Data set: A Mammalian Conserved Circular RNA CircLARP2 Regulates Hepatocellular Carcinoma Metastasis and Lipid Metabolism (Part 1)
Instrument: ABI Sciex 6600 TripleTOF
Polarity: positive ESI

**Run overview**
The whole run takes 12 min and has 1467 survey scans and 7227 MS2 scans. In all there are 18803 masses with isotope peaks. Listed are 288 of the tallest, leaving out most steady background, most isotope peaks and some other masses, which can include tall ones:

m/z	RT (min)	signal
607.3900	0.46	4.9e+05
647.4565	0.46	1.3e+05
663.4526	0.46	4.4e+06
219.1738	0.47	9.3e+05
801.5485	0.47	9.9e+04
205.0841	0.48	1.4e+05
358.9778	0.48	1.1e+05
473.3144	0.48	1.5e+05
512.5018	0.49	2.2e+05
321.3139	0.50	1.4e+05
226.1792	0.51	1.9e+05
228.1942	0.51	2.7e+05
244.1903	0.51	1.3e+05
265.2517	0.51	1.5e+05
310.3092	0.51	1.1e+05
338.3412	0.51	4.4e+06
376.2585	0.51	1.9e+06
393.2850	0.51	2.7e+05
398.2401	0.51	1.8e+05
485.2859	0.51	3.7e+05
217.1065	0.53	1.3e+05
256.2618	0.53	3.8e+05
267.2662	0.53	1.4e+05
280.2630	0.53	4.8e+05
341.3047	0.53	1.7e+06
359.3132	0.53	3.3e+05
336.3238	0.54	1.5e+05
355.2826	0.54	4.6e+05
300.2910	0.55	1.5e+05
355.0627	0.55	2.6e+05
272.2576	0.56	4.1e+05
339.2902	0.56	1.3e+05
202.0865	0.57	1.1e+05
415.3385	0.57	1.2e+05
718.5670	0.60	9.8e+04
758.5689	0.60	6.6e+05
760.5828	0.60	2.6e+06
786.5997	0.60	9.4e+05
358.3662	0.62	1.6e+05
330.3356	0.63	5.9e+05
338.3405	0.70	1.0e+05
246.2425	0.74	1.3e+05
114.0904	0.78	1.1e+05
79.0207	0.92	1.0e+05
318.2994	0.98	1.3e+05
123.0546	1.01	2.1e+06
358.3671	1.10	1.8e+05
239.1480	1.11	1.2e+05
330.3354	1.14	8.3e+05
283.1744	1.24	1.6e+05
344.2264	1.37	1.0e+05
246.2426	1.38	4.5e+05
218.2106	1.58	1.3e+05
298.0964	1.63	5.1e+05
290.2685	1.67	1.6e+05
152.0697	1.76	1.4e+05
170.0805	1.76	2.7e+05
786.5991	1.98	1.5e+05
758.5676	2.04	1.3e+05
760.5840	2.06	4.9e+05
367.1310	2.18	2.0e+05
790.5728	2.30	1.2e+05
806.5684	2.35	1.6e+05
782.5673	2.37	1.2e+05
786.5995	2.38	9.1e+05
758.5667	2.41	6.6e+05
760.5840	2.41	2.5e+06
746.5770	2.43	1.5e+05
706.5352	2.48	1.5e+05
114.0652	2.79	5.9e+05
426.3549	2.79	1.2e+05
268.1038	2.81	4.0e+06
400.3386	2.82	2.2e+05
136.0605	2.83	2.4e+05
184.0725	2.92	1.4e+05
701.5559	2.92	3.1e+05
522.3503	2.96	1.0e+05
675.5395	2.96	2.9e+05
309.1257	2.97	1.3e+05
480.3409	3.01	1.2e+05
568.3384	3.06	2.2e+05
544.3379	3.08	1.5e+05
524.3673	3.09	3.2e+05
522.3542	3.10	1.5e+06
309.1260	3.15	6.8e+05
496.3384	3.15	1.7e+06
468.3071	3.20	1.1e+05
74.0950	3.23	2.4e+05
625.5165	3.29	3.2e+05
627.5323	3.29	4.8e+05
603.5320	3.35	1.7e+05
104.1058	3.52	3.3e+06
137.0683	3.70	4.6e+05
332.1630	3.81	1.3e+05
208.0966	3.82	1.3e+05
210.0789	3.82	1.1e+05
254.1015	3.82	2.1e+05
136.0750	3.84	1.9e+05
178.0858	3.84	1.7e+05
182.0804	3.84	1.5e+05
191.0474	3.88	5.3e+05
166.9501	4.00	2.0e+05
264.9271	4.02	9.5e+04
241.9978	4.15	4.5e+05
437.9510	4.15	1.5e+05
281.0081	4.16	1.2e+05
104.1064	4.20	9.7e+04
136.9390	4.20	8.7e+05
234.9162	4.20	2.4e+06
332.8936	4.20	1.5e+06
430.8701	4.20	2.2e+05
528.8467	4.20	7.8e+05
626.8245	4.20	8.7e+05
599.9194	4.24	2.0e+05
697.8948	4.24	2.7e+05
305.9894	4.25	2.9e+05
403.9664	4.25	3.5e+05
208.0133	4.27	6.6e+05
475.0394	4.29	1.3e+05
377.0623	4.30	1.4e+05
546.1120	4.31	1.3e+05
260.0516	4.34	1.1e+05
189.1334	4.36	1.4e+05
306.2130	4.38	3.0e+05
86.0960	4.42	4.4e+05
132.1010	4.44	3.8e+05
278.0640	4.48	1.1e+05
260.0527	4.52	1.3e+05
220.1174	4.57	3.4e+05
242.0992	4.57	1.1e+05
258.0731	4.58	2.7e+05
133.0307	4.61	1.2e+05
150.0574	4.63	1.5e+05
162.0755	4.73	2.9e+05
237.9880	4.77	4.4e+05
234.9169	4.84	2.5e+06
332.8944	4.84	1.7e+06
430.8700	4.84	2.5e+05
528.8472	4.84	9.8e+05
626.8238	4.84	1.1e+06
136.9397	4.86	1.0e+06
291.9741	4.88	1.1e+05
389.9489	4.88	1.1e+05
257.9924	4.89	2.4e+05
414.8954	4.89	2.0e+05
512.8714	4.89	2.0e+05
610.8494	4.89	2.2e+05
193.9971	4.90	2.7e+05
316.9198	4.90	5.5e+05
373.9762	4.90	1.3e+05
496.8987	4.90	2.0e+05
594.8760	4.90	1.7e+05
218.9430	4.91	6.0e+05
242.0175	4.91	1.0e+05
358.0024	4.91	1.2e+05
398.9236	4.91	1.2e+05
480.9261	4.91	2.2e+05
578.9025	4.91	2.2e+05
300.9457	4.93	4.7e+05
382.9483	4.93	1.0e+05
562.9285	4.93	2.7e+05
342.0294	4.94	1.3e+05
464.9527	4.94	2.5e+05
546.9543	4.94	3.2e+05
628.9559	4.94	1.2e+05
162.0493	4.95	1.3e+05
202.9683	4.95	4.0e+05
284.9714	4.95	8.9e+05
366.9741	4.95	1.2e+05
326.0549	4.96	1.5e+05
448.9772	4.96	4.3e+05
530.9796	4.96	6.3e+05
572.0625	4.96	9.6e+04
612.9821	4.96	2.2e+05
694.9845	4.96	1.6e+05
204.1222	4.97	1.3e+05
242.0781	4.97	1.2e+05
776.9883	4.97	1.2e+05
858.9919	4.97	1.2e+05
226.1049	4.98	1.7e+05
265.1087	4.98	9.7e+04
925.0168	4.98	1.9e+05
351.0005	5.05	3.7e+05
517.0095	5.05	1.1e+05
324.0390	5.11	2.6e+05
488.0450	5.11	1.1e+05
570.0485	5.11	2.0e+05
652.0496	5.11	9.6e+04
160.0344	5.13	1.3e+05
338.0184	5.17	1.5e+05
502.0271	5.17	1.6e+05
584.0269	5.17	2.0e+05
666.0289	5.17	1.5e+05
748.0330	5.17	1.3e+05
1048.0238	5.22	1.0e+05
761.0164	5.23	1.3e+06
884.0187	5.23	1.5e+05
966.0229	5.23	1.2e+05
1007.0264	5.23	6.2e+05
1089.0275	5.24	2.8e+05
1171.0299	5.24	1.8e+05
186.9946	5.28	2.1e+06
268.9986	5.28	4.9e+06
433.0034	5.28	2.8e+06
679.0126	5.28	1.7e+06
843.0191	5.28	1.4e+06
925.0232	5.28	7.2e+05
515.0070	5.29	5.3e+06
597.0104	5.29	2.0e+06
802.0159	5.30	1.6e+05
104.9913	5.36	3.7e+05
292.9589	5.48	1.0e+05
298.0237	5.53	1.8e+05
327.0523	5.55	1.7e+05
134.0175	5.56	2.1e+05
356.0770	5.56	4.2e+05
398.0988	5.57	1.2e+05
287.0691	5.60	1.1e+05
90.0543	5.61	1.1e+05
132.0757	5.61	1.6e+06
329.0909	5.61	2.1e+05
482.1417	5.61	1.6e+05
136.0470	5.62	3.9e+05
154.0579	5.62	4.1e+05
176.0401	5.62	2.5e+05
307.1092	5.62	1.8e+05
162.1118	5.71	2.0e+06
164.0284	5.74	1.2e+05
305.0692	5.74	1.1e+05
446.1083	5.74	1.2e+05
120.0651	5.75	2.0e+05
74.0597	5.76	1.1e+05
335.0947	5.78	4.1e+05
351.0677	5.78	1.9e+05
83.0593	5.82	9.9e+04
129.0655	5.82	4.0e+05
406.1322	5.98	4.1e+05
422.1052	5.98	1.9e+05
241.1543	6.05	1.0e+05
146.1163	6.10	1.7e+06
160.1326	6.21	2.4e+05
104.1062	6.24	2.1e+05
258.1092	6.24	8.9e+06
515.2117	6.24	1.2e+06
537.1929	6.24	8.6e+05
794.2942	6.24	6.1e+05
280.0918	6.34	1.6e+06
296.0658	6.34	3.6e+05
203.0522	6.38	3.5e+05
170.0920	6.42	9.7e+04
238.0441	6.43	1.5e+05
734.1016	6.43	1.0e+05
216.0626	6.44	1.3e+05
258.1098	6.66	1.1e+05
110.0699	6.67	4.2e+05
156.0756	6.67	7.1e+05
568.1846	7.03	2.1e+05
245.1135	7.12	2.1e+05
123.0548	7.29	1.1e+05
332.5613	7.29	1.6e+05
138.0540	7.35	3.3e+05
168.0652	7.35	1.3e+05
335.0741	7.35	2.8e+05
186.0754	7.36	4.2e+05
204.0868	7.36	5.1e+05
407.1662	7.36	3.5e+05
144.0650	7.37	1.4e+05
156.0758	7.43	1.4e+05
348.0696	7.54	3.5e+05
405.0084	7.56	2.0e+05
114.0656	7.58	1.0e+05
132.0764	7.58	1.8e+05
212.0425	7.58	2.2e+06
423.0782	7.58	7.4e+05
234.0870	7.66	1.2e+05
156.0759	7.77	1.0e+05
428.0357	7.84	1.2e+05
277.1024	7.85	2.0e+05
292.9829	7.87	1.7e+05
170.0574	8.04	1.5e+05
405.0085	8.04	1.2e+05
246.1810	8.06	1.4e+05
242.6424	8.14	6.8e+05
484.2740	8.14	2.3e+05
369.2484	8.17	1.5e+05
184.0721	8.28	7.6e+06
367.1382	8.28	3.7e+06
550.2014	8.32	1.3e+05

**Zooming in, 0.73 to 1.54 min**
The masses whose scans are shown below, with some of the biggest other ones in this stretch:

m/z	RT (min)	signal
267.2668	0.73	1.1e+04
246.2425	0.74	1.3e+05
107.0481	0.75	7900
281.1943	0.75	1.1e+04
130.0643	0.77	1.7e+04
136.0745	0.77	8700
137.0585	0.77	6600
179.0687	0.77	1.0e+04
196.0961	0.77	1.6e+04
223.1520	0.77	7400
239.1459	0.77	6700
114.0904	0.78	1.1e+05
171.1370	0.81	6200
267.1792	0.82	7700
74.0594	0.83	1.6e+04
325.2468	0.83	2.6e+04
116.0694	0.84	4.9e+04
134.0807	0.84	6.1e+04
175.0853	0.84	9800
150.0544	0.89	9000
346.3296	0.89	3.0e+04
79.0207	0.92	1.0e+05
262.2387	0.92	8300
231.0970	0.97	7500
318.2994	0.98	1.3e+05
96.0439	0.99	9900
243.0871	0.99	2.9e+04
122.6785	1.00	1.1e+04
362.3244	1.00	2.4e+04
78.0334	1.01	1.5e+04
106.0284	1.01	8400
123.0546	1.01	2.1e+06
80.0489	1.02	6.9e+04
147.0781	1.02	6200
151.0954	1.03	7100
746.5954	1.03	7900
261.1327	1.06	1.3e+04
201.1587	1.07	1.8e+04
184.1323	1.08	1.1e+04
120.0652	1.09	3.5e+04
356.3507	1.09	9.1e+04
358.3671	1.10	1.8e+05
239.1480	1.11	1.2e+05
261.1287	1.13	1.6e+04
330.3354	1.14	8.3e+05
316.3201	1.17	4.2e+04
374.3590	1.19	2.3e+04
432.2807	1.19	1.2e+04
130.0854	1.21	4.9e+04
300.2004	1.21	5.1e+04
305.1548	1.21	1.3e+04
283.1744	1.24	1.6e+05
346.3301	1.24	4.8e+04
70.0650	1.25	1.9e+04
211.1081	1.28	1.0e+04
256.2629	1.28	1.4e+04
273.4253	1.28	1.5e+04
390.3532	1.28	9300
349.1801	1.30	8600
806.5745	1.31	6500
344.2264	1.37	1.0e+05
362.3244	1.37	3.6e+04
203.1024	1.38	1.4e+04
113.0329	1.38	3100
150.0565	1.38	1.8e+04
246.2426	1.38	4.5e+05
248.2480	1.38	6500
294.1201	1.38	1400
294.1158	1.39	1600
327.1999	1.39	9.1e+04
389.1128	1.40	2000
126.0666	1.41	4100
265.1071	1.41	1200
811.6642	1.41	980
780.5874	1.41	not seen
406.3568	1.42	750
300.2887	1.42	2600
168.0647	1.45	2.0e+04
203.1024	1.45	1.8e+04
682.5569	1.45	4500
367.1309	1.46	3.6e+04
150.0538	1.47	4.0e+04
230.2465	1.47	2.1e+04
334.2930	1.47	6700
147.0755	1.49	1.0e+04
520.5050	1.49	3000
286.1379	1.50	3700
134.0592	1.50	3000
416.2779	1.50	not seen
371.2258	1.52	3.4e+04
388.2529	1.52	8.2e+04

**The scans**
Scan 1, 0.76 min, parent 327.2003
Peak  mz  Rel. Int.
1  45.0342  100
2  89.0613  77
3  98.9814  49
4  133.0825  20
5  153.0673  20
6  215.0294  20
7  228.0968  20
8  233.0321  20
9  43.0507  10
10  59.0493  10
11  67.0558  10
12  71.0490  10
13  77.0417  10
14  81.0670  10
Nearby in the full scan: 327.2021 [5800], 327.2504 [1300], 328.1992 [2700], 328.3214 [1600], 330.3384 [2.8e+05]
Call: [M+H]+ of C14H30O8, probably heptaethylene glycol, OCCOCCOCCOCCOCCOCCOCCO. Much of the strong signal is not assigned to this ion.

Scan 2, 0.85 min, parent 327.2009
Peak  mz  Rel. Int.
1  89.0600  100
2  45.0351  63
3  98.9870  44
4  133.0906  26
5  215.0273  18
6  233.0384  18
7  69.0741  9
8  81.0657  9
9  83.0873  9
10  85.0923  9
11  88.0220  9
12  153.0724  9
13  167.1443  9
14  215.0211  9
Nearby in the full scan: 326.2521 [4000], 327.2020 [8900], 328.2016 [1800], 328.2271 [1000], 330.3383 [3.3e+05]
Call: Tentatively heptaethylene glycol, OCCOCCOCCOCCOCCOCCOCCO (C14H30O8, [M+H]+). Much of the strong signal is not assigned to this ion.

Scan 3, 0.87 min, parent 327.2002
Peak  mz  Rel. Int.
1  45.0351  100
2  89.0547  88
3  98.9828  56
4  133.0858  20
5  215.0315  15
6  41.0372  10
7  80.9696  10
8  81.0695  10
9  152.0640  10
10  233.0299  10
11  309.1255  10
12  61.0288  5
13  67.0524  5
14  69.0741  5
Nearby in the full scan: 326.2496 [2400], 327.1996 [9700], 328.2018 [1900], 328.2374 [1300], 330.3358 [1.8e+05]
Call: Best ion formula, uncertain: C14H31O8+. This scan alone may not settle the call. Much of the strong signal is not assigned to this ion.

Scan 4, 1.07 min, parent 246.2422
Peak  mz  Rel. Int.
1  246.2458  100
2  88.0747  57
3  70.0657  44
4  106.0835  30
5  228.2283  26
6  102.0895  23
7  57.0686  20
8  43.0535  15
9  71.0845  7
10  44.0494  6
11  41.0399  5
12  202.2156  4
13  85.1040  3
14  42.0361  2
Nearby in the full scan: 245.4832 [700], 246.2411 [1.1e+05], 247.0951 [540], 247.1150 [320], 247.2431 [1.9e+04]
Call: By mass alone: 88.0747 C4H10NO+, 71.0845 C5H11+, 57.0686 C4H9+, 44.0494 C2H6N+, 43.0535 C3H7+.

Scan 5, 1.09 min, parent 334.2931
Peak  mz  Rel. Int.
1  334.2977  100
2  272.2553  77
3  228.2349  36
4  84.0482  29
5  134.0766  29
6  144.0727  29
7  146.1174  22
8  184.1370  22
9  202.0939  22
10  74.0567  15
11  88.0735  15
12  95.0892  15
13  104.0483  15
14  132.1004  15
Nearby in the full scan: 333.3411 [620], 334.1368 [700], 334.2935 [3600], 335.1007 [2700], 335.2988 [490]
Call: Not annotated.

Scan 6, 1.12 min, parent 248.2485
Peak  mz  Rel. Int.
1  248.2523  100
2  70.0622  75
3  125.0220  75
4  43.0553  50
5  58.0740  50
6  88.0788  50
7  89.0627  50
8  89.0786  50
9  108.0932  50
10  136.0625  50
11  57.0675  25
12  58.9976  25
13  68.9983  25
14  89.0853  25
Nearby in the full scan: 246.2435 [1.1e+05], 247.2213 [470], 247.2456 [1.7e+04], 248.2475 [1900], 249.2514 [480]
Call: Best ion formula, uncertain: C14H32NO2+. The selected precursor is its M+2 isotope peak.

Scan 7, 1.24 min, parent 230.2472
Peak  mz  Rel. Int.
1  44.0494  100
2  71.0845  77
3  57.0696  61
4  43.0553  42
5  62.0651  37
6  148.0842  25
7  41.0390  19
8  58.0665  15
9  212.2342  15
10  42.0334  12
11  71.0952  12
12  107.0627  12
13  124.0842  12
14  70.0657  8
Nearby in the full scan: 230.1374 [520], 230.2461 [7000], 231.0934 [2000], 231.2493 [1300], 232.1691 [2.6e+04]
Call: Tentative formulas, best first: C14H32NO+ 0.85. The first would be C14H31NO as [M+H]+. Under C14H32NO+: fragment formulas: 71.0845 C5H11+, 70.0657 C4H8N+, 57.0696 C4H9+, 44.0494 C2H6N+, 43.0553 C3H7+, 42.0334 C2H4N+, 41.0390 C3H5+.

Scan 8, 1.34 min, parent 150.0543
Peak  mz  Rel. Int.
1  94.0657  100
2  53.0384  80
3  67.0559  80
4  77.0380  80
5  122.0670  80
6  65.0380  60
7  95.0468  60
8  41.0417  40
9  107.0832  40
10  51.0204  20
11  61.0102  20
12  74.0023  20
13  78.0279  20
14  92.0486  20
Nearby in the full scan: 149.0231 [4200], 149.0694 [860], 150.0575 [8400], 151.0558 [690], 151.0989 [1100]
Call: Ion formula C8H8NO2+; adduct and structure open. This scan alone may not settle the call. Much of the strong signal is not assigned to this ion.

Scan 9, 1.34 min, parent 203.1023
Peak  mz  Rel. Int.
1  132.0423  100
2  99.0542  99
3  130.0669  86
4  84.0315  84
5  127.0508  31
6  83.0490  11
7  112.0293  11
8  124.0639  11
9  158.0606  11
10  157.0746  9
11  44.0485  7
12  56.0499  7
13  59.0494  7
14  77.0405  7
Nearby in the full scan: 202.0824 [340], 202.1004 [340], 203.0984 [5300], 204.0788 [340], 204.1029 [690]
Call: By mass alone: 59.0494 C3H7O+, 56.0499 C3H6N+, 44.0485 C2H6N+.

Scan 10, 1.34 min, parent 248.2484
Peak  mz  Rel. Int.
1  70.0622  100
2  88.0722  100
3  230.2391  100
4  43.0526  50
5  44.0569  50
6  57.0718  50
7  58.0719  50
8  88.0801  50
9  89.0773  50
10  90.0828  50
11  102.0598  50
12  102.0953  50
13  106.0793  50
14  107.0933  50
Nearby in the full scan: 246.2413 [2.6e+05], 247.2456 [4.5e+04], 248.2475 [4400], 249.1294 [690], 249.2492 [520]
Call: Best ion formula, uncertain: C14H32NO2+. The selected precursor is its M+2 isotope peak.

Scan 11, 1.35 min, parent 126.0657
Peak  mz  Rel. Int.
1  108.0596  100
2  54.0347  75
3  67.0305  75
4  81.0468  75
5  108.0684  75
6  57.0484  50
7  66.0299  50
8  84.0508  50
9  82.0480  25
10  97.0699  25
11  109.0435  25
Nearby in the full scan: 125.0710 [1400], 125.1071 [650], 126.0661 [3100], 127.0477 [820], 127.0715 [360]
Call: Likely formula C5H7N3O ([M+H]+, ion C5H8N3O+). Much of the strong signal is not assigned to this ion.

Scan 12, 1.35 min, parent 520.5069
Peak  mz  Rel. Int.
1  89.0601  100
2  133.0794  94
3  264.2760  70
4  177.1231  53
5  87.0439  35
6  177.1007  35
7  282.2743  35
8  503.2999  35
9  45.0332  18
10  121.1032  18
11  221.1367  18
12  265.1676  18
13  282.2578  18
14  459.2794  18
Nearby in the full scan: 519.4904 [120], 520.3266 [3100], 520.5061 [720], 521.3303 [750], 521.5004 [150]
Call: By mass alone: 89.0601 C4H9O2+, 87.0439 C4H7O2+, 45.0332 C2H5O+. Commonly read as 89.0601 (polyethylene glycol unit), though other structures fit. The spectrum may be mixed.

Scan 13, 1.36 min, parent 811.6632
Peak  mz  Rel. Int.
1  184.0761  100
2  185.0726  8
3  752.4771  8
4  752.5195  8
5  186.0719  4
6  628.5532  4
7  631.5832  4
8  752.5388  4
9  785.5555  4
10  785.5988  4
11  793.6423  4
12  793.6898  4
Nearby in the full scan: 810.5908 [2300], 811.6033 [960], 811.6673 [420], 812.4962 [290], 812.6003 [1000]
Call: Tentatively the lipid SM 42:3;O2 (C47H91N2O6P, [M+H]+). (p = 0.55) The spectrum may be mixed.
Peak formulas, by exact mass:
- 184.0761 C12H10NO+

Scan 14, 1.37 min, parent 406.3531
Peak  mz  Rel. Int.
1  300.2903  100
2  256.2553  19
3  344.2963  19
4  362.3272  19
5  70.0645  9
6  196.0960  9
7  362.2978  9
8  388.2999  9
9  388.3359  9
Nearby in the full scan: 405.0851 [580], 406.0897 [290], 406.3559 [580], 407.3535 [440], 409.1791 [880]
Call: By mass alone: 70.0645 C4H8N+.

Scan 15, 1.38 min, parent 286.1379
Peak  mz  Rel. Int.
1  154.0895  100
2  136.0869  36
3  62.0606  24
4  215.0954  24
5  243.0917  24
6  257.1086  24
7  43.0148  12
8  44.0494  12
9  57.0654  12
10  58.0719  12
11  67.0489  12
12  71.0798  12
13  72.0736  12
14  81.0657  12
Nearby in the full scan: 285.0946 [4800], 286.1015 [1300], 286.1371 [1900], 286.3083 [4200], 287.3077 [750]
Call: By mass alone: 62.0606 C2H8NO+, 44.0494 C2H6N+. The spectrum may be mixed.

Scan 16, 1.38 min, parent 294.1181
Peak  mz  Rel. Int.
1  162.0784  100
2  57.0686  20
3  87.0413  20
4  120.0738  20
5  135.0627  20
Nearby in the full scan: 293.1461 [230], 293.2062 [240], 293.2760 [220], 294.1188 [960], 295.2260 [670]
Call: Best ion formula, uncertain: C12H16N5O4+. This scan alone may not settle the call. (p = 0.69).
Peak formulas, by exact mass:
- 57.0686 C4H9+
Chance of each structure for C12H15N5O4 [M+H]+:
- C=Cc1nc2c(N)ncnc2n1C1OC(CO)C(O)C1O, p=0.11
- other, p=0.89

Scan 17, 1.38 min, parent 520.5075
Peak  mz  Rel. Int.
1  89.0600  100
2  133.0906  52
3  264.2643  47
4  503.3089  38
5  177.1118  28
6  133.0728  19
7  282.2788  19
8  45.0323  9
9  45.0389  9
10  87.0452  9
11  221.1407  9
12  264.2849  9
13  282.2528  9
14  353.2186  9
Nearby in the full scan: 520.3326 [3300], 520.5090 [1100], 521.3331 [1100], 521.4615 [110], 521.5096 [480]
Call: By mass alone: 89.0600 C4H9O2+, 87.0452 C4H7O2+, 45.0323 C2H5O+. Commonly read as 89.0600 (polyethylene glycol unit), though other structures fit. The spectrum may be mixed.

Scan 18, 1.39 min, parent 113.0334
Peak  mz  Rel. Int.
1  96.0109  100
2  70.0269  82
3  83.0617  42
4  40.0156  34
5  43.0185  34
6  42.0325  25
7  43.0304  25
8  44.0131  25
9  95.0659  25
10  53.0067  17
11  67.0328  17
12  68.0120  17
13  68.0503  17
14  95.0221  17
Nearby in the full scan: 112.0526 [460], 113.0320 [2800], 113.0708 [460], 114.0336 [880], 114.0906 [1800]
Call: Ion formula C4H5N2O2+; adduct and structure open. This scan alone may not settle the call. Much of the strong signal is not assigned to this ion.

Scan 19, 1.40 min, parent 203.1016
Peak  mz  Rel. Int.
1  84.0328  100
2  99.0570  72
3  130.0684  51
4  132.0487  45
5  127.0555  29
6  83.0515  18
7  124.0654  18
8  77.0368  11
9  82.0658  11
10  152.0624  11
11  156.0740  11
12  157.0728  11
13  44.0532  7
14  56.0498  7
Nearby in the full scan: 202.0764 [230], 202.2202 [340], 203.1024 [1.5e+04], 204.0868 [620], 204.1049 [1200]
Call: By mass alone: 82.0658 C5H8N+, 56.0498 C3H6N+.

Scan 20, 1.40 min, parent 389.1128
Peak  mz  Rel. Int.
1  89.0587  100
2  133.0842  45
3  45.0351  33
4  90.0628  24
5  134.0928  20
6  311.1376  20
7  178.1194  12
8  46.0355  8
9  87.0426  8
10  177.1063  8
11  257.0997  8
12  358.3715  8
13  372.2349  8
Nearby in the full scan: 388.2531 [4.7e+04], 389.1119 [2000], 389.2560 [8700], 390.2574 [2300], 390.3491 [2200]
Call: Best ion formula, uncertain: C17H22N2NaO5S+. This ion alone may not settle the call. (p = 0.73) The spectrum may be mixed.
Peak formulas, by exact mass:
- 311.1376 C16H20N2NaO3+ (loss of CH2O2S)
- 257.0997 C16H17OS+
- 178.1194 C9H17NNaO+
- 177.1063 C7H17N2OS+
- 134.0928 C7H13NNa+
- 87.0426 C4H7O2+

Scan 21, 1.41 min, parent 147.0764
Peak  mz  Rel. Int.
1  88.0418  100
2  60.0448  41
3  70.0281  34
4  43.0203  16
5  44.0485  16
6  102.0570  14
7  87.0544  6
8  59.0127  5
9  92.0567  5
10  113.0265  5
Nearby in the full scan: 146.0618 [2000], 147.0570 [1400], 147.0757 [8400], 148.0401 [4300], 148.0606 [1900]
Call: Likely formula C5H10N2O3 ([M+H]+, ion C5H11N2O3+). Much of the strong signal is not assigned to this ion.

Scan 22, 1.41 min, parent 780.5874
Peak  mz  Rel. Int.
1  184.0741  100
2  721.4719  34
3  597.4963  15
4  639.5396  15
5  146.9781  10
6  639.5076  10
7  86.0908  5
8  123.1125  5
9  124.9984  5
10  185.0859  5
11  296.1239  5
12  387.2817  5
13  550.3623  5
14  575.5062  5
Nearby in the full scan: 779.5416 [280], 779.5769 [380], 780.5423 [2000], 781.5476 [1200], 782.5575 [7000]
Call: Best ion formula, uncertain: C45H83NO7P+.
Peak formulas, by exact mass:
- 639.5076 C38H72O5P+
- 597.4963 C36H70O4P+
- 575.5062 C37H67O4+
- 550.3623 C31H53NO5P+
- 296.1239 C11H23NO6P+
- 124.9984 C2H6O4P+

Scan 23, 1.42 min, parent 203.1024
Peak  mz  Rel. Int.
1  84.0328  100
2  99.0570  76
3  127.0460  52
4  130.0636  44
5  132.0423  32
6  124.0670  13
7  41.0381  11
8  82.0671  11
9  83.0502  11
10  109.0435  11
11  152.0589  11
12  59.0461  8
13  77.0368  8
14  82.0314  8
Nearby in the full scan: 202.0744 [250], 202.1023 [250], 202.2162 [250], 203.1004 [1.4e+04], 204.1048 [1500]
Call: By mass alone: 83.0502 C5H7O+, 41.0381 C3H5+.

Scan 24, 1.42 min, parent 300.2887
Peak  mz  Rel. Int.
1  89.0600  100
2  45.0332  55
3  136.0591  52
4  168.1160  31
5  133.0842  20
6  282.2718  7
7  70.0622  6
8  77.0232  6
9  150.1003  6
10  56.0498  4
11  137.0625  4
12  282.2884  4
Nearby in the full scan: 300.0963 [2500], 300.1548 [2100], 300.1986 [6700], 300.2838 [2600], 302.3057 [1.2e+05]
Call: Best ion formula, uncertain: C18H38NO2+. (p = 0.70).
Peak formulas, by exact mass:
- 56.0498 C3H6N+
- 45.0332 C2H5O+

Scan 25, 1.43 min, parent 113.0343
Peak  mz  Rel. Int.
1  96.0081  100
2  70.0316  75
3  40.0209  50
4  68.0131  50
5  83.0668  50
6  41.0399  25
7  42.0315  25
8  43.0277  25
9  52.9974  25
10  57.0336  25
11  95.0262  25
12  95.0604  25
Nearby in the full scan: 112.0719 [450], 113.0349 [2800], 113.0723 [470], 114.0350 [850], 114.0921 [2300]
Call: Mass differences fit NH3 to 96.0081, CH3NO to 68.0131. By mass alone: 96.0081 C4H2NO2+, 68.0131 C3H2NO+, 57.0336 C3H5O+.

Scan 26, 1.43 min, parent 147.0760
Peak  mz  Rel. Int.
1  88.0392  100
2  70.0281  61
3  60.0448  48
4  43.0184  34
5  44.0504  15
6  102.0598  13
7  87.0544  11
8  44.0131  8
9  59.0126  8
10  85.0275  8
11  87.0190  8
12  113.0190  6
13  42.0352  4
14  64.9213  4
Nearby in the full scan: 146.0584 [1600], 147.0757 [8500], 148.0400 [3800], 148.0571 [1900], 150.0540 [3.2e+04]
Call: Likely formula C5H10N2O3 ([M+H]+, ion C5H11N2O3+). (p = 0.98).
Peak formulas, by exact mass:
- 88.0392 C3H6NO2+ (loss of C2H5NO)
- 87.0544 C3H7N2O+ (loss of C2H4O2)
- 87.0190 C2H3N2O2+ (loss of C3H8O)
- 85.0275 C4H5O2+ (loss of CH6N2O)
- 70.0281 C3H4NO+ (loss of C2H7NO2)
- 60.0448 C2H6NO+ (loss of C3H5NO2)
- 59.0126 C2H3O2+ (loss of C3H8N2O)
- 44.0504 C2H6N+
- 44.0131 CH2NO+
- 43.0184 C2H3O+

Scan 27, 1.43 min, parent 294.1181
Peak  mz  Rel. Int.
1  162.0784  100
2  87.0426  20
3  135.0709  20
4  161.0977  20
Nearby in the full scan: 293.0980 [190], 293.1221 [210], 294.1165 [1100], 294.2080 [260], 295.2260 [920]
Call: Best ion formula, uncertain: C12H16N5O4+. This scan alone may not settle the call. (p = 0.69).
Chance of each structure for C12H15N5O4 [M+H]+:
- C=Cc1nc2c(N)ncnc2n1C1OC(CO)C(O)C1O, p=0.11
- other, p=0.89

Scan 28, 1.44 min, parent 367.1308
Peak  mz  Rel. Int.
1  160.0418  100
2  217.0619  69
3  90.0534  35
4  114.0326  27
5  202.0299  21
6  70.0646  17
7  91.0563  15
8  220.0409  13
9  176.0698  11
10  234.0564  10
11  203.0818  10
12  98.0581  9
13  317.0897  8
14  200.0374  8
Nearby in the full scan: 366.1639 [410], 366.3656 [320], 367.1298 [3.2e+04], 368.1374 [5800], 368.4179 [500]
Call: Likely formula C17H22N2O5S ([M+H]+, ion C17H23N2O5S+). This scan alone may not settle the call. (p = 0.74).
Peak formulas, by exact mass:
- 234.0564 C12H12NO2S+
- 220.0409 C11H10NO2S+
- 217.0619 C11H9N2O3+
- 203.0818 C11H11N2O2+
- 200.0374 C8H10NO3S+
- 176.0698 C10H10NO2+
- 160.0418 C6H10NO2S+
- 70.0646 C4H8N+
Chance of each structure for C17H22N2O5S [M+H]+:
- COC(=O)C(NC(=O)Cc1ccccc1)C1NC(C(=O)O)C(C)(C)S1, p=0.34
- other, p=0.66

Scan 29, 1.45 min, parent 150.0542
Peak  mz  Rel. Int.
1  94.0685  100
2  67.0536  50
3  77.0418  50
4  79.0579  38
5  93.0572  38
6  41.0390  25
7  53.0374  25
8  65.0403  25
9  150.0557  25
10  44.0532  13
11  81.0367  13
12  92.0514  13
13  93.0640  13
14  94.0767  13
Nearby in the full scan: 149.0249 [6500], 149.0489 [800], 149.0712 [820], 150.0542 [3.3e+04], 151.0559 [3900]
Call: Ion formula C8H8NO2+; adduct and structure open. This scan alone may not settle the call. Much of the strong signal is not assigned to this ion.

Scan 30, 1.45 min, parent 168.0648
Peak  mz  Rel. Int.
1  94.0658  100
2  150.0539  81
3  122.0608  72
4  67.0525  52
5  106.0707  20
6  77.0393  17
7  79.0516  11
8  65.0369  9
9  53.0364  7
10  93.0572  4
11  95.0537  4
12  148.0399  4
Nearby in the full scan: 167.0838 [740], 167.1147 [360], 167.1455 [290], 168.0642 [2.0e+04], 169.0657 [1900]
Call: Likely formula C8H9NO3 ([M+H]+, ion C8H10NO3+). (p = 0.93).
Peak formulas, by exact mass:
- 150.0539 C8H8NO2+ (loss of H2O)
- 122.0608 C7H8NO+ (loss of CH2O2)
- 94.0658 C6H8N+ (loss of C2H2O3)
- 77.0393 C6H5+ (loss of C2H5NO3)
Chance of each structure for C8H9NO3 [M+H]+:
- Pyridoxal, Cc1ncc(CO)c(C=O)c1O, p=0.12
- other, p=0.88

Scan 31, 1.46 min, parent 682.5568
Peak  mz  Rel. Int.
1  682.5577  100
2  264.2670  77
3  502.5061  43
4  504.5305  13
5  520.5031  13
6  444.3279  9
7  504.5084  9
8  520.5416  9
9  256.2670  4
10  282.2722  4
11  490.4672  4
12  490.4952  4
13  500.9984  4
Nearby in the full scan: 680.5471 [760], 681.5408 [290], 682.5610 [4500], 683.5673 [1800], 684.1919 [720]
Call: Likely inorganic or metal-containing ion. (p = 0.80)

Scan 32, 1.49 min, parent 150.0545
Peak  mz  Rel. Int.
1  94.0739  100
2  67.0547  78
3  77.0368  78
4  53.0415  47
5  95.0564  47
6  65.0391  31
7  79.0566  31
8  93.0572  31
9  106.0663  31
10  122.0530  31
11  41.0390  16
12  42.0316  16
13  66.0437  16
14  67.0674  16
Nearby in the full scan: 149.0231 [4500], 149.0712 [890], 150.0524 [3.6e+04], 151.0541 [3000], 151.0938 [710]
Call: Elutes with scan 30, and together they fit one molecule, C8H9NO3, as [M+H]+ there and [M+H-H2O]+ here. The ion is then C8H8NO2+.

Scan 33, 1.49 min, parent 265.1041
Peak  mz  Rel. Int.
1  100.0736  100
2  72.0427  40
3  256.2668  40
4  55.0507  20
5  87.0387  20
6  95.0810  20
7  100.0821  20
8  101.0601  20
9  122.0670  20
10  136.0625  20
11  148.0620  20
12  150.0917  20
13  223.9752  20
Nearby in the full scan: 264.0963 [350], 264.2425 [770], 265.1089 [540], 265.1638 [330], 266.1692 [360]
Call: Mass differences fit C5H7NO3 to 136.0625.

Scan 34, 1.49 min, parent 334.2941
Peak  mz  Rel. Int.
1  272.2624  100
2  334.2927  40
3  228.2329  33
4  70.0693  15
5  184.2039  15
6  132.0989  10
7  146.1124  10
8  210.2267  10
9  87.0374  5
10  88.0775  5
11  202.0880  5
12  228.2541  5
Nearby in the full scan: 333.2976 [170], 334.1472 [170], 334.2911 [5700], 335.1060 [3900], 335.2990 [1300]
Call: Ion formula C18H40NO4+; adduct and structure open. This scan alone may not settle the call. Much of the strong signal is not assigned to this ion.

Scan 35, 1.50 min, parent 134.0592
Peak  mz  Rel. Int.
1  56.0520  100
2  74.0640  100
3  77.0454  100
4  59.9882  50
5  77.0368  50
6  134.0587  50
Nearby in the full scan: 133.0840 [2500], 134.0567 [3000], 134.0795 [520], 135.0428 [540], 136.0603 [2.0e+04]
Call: Ion formula C8H8NO+; adduct and structure open. This scan alone may not settle the call. Much of the strong signal is not assigned to this ion.

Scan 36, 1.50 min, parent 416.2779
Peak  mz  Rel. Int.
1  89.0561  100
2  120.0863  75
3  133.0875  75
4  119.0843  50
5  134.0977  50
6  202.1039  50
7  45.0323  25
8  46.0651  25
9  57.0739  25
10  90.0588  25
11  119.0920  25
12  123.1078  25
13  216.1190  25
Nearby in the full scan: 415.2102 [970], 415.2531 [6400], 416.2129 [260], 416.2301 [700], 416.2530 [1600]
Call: Best ion formula, uncertain: C25H38NO4+. This spectrum alone may not be enough to confirm it. Much of the strong signal is not assigned to this ion.

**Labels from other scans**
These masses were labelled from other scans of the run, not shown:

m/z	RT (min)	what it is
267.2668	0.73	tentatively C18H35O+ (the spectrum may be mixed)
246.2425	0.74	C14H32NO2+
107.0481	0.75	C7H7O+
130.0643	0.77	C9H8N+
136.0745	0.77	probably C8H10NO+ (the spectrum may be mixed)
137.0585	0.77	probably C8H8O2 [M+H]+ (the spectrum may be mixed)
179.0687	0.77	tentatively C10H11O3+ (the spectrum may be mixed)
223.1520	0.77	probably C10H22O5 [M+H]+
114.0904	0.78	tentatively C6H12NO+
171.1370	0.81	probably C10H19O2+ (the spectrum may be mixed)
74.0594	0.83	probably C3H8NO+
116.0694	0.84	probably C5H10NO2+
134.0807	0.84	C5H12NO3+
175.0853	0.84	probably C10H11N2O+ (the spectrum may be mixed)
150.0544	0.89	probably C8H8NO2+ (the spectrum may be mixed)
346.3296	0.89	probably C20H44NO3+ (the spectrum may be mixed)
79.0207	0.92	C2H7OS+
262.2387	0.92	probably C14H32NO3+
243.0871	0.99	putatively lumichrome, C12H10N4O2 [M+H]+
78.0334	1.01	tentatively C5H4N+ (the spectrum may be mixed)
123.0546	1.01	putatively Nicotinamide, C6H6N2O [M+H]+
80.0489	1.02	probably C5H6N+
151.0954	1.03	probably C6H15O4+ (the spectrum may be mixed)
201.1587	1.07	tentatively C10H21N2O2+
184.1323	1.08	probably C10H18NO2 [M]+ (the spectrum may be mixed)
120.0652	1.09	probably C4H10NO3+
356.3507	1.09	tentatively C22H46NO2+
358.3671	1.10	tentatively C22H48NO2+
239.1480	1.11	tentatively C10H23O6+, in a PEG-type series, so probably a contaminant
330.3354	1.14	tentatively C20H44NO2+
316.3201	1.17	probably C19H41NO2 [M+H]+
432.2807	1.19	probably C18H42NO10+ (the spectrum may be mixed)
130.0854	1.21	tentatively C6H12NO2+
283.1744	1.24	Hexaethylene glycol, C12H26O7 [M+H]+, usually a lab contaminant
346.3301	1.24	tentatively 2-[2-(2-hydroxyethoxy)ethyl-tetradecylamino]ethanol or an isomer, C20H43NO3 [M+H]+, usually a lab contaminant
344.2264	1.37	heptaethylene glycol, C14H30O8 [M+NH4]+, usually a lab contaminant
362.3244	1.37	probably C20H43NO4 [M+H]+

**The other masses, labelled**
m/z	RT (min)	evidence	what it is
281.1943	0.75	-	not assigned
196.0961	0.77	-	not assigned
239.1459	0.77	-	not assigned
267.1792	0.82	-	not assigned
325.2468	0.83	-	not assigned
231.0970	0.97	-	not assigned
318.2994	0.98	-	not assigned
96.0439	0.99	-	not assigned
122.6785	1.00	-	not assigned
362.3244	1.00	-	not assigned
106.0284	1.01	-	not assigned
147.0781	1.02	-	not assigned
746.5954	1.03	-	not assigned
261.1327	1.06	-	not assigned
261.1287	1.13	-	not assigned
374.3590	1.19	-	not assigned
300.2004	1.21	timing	probably [M+NH4]+ of the molecule that gives 283.1744 (Hexaethylene glycol), usually a lab contaminant
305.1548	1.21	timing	probably [M+Na]+ of the molecule that gives 283.1744 (Hexaethylene glycol), usually a lab contaminant
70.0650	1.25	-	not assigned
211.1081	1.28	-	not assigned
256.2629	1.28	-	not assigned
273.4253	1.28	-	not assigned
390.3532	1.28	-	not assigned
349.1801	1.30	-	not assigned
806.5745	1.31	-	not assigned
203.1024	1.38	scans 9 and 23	not assigned
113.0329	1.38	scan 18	probably C4H5N2O2+ (the spectrum may be mixed)
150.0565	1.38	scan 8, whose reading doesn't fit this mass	not assigned
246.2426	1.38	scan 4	not assigned
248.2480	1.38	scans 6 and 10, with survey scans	probably an isotope peak of 246.2426
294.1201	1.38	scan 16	tentatively C12H16N5O4+
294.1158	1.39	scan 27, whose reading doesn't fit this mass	not assigned
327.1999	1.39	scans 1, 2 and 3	likely heptaethylene glycol, C14H30O8 [M+H]+ (the spectrum may be mixed), usually a lab contaminant
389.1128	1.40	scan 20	tentatively C17H22N2NaO5S+ (the spectrum may be mixed)
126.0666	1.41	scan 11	probably C5H7N3O [M+H]+ (the spectrum may be mixed)
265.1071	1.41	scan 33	not assigned
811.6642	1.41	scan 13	tentatively SM 42:3;O2, C47H91N2O6P [M+H]+ (the spectrum may be mixed)
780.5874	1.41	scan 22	tentatively C45H83NO7P+ (not in the survey scan, so doubtful)
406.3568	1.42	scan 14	not assigned
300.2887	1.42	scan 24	tentatively C18H38NO2+
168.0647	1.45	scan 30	probably C8H9NO3 [M+H]+
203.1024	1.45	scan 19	not assigned
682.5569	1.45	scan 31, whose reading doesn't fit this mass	not assigned
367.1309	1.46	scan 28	probably C17H22N2O5S [M+H]+
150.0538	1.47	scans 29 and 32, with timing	probably [M+H-H2O]+ of the molecule that gives 168.0647 (C8H9NO3)
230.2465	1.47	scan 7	not assigned
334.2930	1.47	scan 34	probably C18H40NO4+ (the spectrum may be mixed)
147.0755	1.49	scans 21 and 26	probably C5H10N2O3 [M+H]+ (the spectrum may be mixed)
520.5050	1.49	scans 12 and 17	not assigned
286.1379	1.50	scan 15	not assigned
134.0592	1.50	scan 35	probably C8H8NO+ (the spectrum may be mixed)
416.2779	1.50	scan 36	tentatively C25H38NO4+ (the spectrum may be mixed) (not in the survey scan, so doubtful)
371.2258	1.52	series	probably an ethoxylated polymer, in a series with steps of C2H4O
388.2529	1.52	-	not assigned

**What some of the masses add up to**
- At 1.24 min, 3 masses probably come from one molecule, Hexaethylene glycol (C12H26O7), usually a lab contaminant: 283.1744 [M+H]+, 305.1548 [M+Na]+ and 300.2004 [M+NH4]+.
- At 1.45 min, 2 masses probably come from one molecule, C8H9NO3: 168.0647 [M+H]+ and 150.0538 [M+H-H2O]+.